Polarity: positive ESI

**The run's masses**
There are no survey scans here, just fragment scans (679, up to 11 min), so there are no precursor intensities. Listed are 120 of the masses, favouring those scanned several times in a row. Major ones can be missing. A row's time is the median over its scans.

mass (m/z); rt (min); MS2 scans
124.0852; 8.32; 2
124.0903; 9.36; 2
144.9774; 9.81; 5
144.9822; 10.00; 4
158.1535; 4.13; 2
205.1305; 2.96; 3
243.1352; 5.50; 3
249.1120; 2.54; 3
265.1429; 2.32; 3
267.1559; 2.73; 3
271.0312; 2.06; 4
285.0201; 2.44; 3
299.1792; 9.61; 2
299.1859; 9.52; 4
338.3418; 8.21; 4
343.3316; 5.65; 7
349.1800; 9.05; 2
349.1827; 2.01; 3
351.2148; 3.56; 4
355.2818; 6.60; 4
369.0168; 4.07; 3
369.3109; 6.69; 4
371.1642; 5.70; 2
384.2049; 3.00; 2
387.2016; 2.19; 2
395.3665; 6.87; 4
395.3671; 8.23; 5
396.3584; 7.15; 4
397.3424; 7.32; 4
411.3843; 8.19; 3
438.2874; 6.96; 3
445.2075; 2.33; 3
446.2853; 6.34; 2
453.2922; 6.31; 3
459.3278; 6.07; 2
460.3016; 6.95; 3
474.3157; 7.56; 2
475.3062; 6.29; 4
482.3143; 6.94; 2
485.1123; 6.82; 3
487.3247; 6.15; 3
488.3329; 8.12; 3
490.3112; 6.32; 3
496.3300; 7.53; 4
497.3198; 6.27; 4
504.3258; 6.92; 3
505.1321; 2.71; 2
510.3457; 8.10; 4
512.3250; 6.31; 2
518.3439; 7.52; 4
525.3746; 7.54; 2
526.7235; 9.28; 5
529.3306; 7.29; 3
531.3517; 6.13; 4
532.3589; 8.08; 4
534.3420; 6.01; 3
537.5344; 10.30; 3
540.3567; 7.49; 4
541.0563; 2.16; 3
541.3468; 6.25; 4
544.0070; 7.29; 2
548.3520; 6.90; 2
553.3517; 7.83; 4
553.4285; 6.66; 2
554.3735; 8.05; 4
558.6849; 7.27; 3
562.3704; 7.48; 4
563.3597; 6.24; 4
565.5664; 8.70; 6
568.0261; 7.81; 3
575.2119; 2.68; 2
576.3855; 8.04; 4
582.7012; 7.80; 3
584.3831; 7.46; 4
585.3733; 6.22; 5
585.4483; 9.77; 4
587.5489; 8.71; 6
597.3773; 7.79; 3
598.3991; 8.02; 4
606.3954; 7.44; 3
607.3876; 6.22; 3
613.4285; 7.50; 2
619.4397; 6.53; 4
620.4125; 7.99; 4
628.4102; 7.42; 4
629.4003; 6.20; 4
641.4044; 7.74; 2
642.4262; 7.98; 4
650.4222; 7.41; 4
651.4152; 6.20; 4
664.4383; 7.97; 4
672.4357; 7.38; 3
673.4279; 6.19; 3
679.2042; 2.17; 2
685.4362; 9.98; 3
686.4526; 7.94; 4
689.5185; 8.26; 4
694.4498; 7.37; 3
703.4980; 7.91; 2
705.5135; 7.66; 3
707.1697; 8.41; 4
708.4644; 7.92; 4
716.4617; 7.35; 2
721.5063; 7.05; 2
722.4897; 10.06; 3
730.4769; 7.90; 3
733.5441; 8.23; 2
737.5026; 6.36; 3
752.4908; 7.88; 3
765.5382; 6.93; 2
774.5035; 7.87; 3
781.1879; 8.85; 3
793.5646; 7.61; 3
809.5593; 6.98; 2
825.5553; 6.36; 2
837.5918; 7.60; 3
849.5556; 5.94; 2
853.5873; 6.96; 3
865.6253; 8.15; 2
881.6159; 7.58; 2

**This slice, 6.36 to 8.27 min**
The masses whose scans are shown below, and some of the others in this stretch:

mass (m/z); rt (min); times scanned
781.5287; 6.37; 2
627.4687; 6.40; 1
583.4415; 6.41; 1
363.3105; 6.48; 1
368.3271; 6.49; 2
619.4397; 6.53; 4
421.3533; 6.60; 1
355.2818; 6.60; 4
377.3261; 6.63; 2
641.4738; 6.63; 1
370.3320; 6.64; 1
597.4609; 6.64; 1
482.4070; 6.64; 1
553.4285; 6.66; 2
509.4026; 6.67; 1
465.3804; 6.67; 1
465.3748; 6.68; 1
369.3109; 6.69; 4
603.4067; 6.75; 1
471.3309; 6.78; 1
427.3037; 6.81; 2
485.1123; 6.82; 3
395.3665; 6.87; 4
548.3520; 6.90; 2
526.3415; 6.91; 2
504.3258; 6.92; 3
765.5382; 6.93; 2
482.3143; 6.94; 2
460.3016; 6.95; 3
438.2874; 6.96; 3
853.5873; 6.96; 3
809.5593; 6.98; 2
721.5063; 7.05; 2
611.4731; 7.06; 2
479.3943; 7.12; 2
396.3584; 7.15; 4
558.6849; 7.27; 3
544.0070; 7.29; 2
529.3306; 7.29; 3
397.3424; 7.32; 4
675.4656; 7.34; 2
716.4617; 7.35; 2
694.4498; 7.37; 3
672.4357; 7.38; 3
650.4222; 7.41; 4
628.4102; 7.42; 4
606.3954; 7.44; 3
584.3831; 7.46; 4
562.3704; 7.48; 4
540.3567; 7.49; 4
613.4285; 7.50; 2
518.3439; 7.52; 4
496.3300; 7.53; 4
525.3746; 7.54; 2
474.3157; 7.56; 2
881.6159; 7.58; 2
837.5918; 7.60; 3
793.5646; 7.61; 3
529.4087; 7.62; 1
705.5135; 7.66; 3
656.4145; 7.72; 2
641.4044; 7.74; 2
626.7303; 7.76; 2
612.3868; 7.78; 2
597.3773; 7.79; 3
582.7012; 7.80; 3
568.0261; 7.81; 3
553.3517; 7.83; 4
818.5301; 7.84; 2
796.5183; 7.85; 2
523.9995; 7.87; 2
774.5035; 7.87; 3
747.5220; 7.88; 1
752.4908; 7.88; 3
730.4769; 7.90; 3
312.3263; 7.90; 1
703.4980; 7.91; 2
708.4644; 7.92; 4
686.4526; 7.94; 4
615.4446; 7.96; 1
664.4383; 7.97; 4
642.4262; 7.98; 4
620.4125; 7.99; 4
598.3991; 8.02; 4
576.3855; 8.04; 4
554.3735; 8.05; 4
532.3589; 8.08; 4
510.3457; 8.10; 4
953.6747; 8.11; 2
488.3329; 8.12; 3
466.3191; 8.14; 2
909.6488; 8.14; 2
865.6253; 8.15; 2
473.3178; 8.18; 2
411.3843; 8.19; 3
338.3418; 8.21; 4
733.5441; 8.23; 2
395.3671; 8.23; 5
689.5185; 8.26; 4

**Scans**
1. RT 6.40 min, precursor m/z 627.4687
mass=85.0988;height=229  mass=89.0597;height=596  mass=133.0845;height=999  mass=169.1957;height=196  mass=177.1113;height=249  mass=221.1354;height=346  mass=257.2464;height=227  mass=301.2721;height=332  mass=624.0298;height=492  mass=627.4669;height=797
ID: Best ion formula, uncertain: C32H67O11+.

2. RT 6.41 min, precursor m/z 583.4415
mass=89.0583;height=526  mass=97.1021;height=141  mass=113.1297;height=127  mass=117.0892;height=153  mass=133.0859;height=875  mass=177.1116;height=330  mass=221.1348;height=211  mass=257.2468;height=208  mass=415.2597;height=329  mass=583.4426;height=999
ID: Ion formula C30H63O10+; adduct and structure open. This scan alone may not settle the call.

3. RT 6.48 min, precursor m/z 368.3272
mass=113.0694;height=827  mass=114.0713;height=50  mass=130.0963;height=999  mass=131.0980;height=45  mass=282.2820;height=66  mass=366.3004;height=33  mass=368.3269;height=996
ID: Best ion formula, uncertain: C21H42N3O2+. Another ion of the same compound would help confirm this. (p = 0.77).
Peaks:
  368.3269 precursor
  130.0963 C5H12N3O+

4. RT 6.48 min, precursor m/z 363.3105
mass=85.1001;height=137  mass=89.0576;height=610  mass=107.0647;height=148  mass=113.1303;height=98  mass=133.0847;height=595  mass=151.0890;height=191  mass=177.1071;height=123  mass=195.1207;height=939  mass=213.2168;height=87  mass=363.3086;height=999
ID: Ion formula C20H43O5+; adduct and structure open. This scan alone may not settle the call.

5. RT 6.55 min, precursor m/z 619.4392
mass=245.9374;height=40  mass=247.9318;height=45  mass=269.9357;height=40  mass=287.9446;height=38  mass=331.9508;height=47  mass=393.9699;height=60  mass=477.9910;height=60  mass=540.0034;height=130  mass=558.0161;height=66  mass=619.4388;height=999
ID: Best ion formula, uncertain: C31H64NaO10+. Another ion of the same compound would help confirm this.

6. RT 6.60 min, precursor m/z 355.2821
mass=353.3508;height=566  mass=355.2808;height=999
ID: Ion formula C19H40NaO4+; adduct and structure open. Another ion of the same compound would help confirm this.

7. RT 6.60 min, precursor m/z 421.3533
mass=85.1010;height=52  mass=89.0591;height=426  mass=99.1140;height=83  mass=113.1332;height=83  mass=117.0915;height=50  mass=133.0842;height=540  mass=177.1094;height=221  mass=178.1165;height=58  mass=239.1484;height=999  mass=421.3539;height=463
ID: Likely formula C23H48O6 ([M+H]+, ion C23H49O6+). This scan alone may not settle the call. (p = 0.78).
Chance of each structure for C23H48O6 [M+H]+:
  0.34 2-[2-[2-[2-(2-tridecoxyethoxy)ethoxy]ethoxy]ethoxy]ethanol, CCCCCCCCCCCCCOCCOCCOCCOCCOCCO
  0.03 CCCCCCCOCCOCCOCCOCCOCCOCCCCCC
  0.03 CCCCCCCCOCCOCCOCCOCCOCCOCCCCC
  0.03 CCCCCCCCC(CCCC)OCCOCCOCCOCCOCCO
  0.57 something else
Peaks:
  421.3539 precursor
  239.1484 C10H23O6+ (loss of C13H26)
  117.0915 C6H13O2+
  113.1332 C8H17+
  85.1010 C6H13+

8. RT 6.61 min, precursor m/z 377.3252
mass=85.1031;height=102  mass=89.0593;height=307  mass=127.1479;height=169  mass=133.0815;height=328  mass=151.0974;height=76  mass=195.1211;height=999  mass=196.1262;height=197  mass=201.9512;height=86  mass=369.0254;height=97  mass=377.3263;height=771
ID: Best ion formula, uncertain: C21H45O5+. This scan alone may not settle the call.

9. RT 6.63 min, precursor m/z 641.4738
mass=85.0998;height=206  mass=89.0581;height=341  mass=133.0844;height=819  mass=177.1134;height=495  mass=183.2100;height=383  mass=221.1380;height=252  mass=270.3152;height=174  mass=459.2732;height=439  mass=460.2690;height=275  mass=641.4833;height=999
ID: No confident match or formula.

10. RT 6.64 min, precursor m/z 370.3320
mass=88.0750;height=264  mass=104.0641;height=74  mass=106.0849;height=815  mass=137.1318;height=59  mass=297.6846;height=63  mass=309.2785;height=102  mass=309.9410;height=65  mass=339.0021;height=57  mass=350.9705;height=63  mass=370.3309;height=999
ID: Ion formula C22H44NO3+; adduct and structure open.

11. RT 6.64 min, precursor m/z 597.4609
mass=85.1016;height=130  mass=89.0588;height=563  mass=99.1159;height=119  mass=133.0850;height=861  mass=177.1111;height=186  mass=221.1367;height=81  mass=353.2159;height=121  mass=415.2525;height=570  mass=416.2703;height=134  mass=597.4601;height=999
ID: Fragments with one fitting formula: 99.1159 C7H15+, 89.0588 C4H9O2+, 85.1016 C6H13+.

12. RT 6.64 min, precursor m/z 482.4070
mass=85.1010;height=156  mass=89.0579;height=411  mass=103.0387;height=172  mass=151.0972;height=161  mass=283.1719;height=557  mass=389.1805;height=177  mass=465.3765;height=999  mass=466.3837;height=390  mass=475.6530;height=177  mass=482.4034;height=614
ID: Best ion formula, uncertain: C25H56NO7+. This scan alone may not settle the call.

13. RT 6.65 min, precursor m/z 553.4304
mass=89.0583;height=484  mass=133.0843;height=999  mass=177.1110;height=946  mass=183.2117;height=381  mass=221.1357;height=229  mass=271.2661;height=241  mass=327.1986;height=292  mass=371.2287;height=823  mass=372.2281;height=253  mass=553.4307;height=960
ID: Best ion formula, uncertain: C29H61O9+. This scan alone may not settle the call.

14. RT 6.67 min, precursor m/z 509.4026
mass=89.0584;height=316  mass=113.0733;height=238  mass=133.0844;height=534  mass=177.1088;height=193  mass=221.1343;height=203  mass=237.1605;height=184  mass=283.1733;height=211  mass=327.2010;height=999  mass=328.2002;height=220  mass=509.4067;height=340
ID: Best ion formula, uncertain: C27H57O8+. This scan alone may not settle the call.

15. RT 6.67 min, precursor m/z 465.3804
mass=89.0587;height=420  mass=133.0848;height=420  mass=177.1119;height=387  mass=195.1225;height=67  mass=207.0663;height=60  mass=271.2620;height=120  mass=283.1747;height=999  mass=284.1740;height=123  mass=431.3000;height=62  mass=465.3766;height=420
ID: Likely formula C25H52O7 ([M+H]+, ion C25H53O7+). This scan alone may not settle the call. (p = 0.75).
Chance of each structure for C25H52O7 [M+H]+:
  0.31 CCCCCCCCCCCCCOCCOCCOCCOCCOCCOCCO
  0.04 CCCCCCC(CCCCC)COCCOCCOCCOCCOCCOCCO
  0.03 CCCCCCCC(CCCCC)OCCOCCOCCOCCOCCOCCO
  0.03 CCCCCCCCCCCCCCOCCOCCOCCOCCOCC(O)CO
  0.59 something else
Peaks:
  465.3766 precursor
  283.1747 C12H27O7+ (loss of C13H26)
  271.2620 C17H35O2+ (loss of C8H18O5)
  195.1225 C8H19O5+

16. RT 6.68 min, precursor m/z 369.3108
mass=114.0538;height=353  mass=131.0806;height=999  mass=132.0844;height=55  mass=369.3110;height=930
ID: Ion formula C21H41N2O3+; adduct and structure open. This scan alone may not settle the call. (p = 0.90).
Chance of each structure for C21H40N2O3 [M+H]+:
  0.15 N-[3-(oxaldehydoylamino)propyl]hexadecanamide, CCCCCCCCCCCCCCCC(=O)NCCCNC(=O)C=O
  0.85 something else
Peaks:
  369.3110 precursor
  131.0806 C5H11N2O2+
  114.0538 C5H8NO2+

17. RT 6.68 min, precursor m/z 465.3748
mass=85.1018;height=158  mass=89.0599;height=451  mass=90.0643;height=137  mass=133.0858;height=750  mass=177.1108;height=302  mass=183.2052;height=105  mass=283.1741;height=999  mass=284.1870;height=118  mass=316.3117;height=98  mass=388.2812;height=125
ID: Fragments with one fitting formula: 133.0858 C6H13O3+, 89.0599 C4H9O2+, 85.1018 C6H13+.

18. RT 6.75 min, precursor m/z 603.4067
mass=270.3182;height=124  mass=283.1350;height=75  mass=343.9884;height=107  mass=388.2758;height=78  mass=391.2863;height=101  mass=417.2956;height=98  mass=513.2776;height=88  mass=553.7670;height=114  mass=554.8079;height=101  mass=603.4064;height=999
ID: Ion formula C30H60NaO10+; adduct and structure open. Another ion of the same compound would help confirm this.

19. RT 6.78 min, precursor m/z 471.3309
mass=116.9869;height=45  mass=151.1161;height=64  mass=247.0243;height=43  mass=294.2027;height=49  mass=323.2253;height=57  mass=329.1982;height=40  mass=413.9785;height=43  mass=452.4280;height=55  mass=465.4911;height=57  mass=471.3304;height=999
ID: Best ion formula, uncertain: C24H48NaO7+. Another ion of the same compound would help confirm this.

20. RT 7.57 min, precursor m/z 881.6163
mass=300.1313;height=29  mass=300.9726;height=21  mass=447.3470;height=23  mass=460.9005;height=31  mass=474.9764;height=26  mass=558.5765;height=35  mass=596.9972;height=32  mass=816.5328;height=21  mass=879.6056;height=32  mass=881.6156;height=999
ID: Best ion formula, uncertain: C44H90NaO15+. Another ion of the same compound would help confirm this.

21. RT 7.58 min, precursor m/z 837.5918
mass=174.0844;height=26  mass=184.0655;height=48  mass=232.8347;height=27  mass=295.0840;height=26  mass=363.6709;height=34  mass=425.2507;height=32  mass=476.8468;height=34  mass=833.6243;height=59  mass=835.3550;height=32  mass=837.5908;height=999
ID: Best ion formula, uncertain: C42H86NaO14+. Another ion of the same compound would help confirm this.

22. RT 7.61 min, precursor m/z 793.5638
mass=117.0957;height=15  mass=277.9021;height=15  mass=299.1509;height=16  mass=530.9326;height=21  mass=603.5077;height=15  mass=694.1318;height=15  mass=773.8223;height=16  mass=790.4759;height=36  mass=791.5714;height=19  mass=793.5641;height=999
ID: Best ion formula, uncertain: C40H82NaO13+. Another ion of the same compound would help confirm this.

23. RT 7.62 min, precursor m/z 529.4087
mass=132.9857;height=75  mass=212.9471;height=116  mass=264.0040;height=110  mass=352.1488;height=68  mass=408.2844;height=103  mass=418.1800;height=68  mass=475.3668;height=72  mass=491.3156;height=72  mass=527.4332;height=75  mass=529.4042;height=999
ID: Best ion formula, uncertain: C28H58NaO7+. Another ion of the same compound would help confirm this.

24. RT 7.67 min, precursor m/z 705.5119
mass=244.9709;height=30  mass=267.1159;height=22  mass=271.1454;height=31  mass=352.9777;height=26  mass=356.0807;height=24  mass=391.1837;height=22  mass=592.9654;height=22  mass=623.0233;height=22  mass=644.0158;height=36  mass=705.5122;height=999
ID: Best ion formula, uncertain: C36H74NaO11+. Another ion of the same compound would help confirm this.

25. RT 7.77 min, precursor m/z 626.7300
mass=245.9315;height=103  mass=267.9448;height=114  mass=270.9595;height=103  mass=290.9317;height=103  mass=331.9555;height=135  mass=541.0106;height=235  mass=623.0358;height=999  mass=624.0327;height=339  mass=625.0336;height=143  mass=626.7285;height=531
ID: Likely inorganic or metal-containing ion. (p = 0.65)

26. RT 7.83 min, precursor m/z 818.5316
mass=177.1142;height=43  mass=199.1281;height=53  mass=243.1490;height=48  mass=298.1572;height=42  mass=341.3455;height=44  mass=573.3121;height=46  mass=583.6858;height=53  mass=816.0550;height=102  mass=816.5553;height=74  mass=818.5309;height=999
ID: Best ion formula, uncertain: C46H77NO9P+. This scan alone may not settle the call.

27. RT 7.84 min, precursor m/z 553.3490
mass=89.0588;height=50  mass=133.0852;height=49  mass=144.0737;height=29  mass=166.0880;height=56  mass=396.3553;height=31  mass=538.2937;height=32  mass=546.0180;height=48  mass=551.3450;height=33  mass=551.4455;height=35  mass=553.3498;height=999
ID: Best ion formula, uncertain: C32H50NaO6+. This scan alone may not settle the call.

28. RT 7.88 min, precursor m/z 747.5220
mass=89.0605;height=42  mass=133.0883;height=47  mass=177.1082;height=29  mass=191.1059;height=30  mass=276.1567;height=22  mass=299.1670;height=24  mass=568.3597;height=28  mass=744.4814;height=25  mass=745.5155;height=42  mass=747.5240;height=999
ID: Best ion formula, uncertain: C38H76NaO12+. This scan alone may not settle the call.

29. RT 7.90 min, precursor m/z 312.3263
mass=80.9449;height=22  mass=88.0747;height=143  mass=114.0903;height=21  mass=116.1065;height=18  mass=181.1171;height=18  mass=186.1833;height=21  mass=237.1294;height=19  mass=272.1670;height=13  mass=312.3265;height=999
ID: Best ion formula, uncertain: C20H42NO+. This scan alone may not settle the call. (p = 0.82).
Peaks:
  312.3265 precursor
  116.1065 C6H14NO+ (loss of C14H28)
  114.0903 C6H12NO+ (loss of C14H30)
  88.0747 C4H10NO+

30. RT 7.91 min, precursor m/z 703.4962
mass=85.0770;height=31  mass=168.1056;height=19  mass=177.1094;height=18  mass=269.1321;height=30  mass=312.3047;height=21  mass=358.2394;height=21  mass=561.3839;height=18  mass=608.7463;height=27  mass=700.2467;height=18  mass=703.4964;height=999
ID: Best ion formula, uncertain: C36H72NaO11+. This scan alone may not settle the call.

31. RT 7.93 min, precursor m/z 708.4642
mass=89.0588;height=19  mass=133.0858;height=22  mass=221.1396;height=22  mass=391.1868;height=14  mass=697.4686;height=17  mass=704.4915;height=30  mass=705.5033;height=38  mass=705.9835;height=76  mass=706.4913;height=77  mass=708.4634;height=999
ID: Fragments with one fitting formula: 133.0858 C6H13O3+, 89.0588 C4H9O2+.

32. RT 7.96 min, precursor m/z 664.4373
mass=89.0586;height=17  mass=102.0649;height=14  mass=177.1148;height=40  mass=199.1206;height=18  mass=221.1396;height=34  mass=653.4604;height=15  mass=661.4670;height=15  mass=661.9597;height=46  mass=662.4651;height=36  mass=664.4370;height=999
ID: Unknown.

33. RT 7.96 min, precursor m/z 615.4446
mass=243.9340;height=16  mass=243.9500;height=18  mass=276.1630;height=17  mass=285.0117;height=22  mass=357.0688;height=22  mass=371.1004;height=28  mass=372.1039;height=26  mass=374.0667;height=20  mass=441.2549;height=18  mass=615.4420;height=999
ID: Best ion formula, uncertain: C32H64NaO9+. Another ion of the same compound would help confirm this.

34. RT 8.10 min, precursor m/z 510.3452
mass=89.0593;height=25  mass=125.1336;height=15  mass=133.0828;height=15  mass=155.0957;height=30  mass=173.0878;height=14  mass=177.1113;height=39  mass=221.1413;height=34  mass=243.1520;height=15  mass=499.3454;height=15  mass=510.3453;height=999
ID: Best ion formula, uncertain: C25H54NO5P2+. This scan alone may not settle the call.

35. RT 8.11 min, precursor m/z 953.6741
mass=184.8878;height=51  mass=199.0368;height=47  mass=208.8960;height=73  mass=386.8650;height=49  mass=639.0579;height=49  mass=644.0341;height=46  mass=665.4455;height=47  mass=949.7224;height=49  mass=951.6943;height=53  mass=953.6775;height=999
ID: Best ion formula, uncertain: C48H98NaO16+. Another ion of the same compound would help confirm this.

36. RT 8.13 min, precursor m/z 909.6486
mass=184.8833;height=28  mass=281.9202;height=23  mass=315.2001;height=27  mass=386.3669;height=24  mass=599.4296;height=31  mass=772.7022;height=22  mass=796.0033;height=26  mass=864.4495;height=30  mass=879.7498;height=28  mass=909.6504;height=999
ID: Best ion formula, uncertain: C46H94NaO15+. Another ion of the same compound would help confirm this.

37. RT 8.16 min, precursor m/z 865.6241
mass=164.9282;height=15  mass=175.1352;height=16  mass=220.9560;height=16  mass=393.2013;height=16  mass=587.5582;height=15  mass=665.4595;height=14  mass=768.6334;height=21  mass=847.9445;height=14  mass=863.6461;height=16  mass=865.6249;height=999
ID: Best ion formula, uncertain: C44H90NaO14+. Another ion of the same compound would help confirm this.

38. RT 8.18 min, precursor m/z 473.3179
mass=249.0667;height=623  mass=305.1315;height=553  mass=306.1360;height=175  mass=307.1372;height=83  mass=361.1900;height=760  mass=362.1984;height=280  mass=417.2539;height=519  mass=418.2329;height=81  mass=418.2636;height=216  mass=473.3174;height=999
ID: Best ion formula, uncertain: C31H41N2O2+. This scan alone may not settle the call.

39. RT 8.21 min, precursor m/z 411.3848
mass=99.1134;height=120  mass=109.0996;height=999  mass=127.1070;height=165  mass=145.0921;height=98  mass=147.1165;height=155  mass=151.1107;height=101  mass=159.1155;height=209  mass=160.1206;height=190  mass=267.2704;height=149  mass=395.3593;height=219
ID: Ion formula C26H51O3+; adduct and structure open. This scan alone may not settle the call. Some main peaks are unassigned, so the spectrum may be mixed.

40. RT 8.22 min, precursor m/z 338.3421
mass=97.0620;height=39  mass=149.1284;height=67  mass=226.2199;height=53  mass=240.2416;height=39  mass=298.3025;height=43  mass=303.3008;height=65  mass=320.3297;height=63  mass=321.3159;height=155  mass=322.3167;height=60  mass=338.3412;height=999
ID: Likely formula C22H43NO ([M+H]+, ion C22H44NO+).

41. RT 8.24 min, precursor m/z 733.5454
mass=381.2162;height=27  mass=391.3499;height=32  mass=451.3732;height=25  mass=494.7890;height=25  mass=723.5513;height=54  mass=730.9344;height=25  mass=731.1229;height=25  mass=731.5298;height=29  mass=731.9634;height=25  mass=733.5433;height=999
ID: Best ion formula, uncertain: C38H78NaO11+. Another ion of the same compound would help confirm this.

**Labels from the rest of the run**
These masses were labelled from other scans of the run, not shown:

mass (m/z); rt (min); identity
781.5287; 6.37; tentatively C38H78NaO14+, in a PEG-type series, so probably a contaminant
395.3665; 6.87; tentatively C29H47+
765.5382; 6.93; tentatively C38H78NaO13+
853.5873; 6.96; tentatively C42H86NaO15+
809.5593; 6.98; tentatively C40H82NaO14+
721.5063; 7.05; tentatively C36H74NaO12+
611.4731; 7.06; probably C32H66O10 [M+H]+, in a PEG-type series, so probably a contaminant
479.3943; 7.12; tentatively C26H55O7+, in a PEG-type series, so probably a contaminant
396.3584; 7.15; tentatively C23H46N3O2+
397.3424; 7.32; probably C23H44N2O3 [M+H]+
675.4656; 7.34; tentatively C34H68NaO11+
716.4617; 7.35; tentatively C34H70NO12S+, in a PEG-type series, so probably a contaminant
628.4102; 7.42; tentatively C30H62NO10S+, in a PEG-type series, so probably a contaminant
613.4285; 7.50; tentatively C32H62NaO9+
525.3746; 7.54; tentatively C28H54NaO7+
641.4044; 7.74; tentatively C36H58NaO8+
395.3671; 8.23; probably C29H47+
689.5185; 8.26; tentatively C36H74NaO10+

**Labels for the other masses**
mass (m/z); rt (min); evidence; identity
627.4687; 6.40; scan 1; tentatively C32H67O11+
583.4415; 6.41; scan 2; probably C30H63O10+
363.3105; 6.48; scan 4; probably C20H43O5+
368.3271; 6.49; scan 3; tentatively C21H42N3O2+
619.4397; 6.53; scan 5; tentatively C31H64NaO10+
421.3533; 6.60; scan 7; probably C23H48O6 [M+H]+
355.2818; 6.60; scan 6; probably C19H40NaO4+
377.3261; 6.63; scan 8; tentatively C21H45O5+
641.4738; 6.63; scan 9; unlabelled
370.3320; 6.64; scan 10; probably C22H44NO3+
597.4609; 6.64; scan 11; unlabelled
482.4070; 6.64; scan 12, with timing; probably [M+NH4]+ of the molecule that gives 465.3804 (C25H52O7)
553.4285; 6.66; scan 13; tentatively C29H61O9+
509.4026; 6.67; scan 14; tentatively C27H57O8+
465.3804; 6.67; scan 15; probably C25H52O7 [M+H]+
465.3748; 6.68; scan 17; unlabelled
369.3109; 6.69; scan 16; probably C21H41N2O3+
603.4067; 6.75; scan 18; probably C30H60NaO10+
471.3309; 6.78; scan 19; tentatively C24H48NaO7+
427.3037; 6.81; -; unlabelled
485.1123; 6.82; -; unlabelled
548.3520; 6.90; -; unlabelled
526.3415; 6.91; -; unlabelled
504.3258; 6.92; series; likely a PEG-type polymer or detergent, in a series with steps of C2H4O
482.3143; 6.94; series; likely a PEG-type polymer or detergent, in a series with steps of C2H4O
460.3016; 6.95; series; likely a PEG-type polymer or detergent, in a series with steps of C2H4O
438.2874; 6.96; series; likely a PEG-type polymer or detergent, in a series with steps of C2H4O
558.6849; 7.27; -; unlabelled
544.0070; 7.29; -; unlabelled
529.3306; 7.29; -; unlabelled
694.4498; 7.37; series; likely a PEG-type polymer or detergent, in a series with steps of C2H4O
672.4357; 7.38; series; likely a PEG-type polymer or detergent, in a series with steps of C2H4O
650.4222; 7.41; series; likely a PEG-type polymer or detergent, in a series with steps of C2H4O
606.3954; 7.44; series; likely a PEG-type polymer or detergent, in a series with steps of C2H4O
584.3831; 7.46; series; likely a PEG-type polymer or detergent, in a series with steps of C2H4O
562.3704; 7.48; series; likely a PEG-type polymer or detergent, in a series with steps of C2H4O
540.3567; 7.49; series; likely a PEG-type polymer or detergent, in a series with steps of C2H4O
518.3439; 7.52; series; likely a PEG-type polymer or detergent, in a series with steps of C2H4O
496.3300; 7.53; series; likely a PEG-type polymer or detergent, in a series with steps of C2H4O
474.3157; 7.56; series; likely a PEG-type polymer or detergent, in a series with steps of C2H4O
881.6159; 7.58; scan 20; tentatively C44H90NaO15+
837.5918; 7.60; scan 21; tentatively C42H86NaO14+
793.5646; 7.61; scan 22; tentatively C40H82NaO13+
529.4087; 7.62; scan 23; tentatively C28H58NaO7+
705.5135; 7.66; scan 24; tentatively C36H74NaO11+
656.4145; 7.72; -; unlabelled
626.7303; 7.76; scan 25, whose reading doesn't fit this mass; unlabelled
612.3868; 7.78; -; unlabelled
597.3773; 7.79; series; likely a PEG-type polymer or detergent, in a series with steps of C2H4O
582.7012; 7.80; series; likely a PEG-type polymer or detergent, in a series with steps of C2H4O
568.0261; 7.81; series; likely a PEG-type polymer or detergent, in a series with steps of C2H4O
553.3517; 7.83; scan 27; tentatively C32H50NaO6+, in a PEG-type series, so probably a contaminant
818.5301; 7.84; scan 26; tentatively C46H77NO9P+, in a PEG-type series, so probably a contaminant
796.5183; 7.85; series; likely a PEG-type polymer or detergent, in a series with steps of C2H4O
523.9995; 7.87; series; likely a PEG-type polymer or detergent, in a series with steps of C2H4O
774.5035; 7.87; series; likely a PEG-type polymer or detergent, in a series with steps of C2H4O
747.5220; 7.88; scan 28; tentatively C38H76NaO12+
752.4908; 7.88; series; likely a PEG-type polymer or detergent, in a series with steps of C2H4O
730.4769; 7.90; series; likely a PEG-type polymer or detergent, in a series with steps of C2H4O
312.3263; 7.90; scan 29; tentatively C20H42NO+
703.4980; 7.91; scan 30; tentatively C36H72NaO11+
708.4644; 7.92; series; likely a PEG-type polymer or detergent, in a series with steps of C2H4O
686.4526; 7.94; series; likely a PEG-type polymer or detergent, in a series with steps of C2H4O
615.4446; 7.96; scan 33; tentatively C32H64NaO9+
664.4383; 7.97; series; likely a PEG-type polymer or detergent, in a series with steps of C2H4O
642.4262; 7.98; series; likely a PEG-type polymer or detergent, in a series with steps of C2H4O
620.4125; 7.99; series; likely a PEG-type polymer or detergent, in a series with steps of C2H4O
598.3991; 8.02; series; likely a PEG-type polymer or detergent, in a series with steps of C2H4O
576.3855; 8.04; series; likely a PEG-type polymer or detergent, in a series with steps of C2H4O
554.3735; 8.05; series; likely a PEG-type polymer or detergent, in a series with steps of C2H4O
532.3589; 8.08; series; likely a PEG-type polymer or detergent, in a series with steps of C2H4O
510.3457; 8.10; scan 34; tentatively C25H54NO5P2+, in a PEG-type series, so probably a contaminant
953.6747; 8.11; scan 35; tentatively C48H98NaO16+
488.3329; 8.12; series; likely a PEG-type polymer or detergent, in a series with steps of C2H4O
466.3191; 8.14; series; likely a PEG-type polymer or detergent, in a series with steps of C2H4O
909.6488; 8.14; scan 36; tentatively C46H94NaO15+
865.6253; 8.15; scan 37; tentatively C44H90NaO14+
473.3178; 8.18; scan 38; tentatively C31H41N2O2+
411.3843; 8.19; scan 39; probably C26H51O3+ (the spectrum may be mixed)
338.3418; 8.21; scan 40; probably C22H43NO [M+H]+
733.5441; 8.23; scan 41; tentatively C38H78NaO11+

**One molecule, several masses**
- At 6.67 min, 2 masses probably come from one molecule, C25H52O7: 465.3804 [M+H]+ and 482.4070 [M+NH4]+.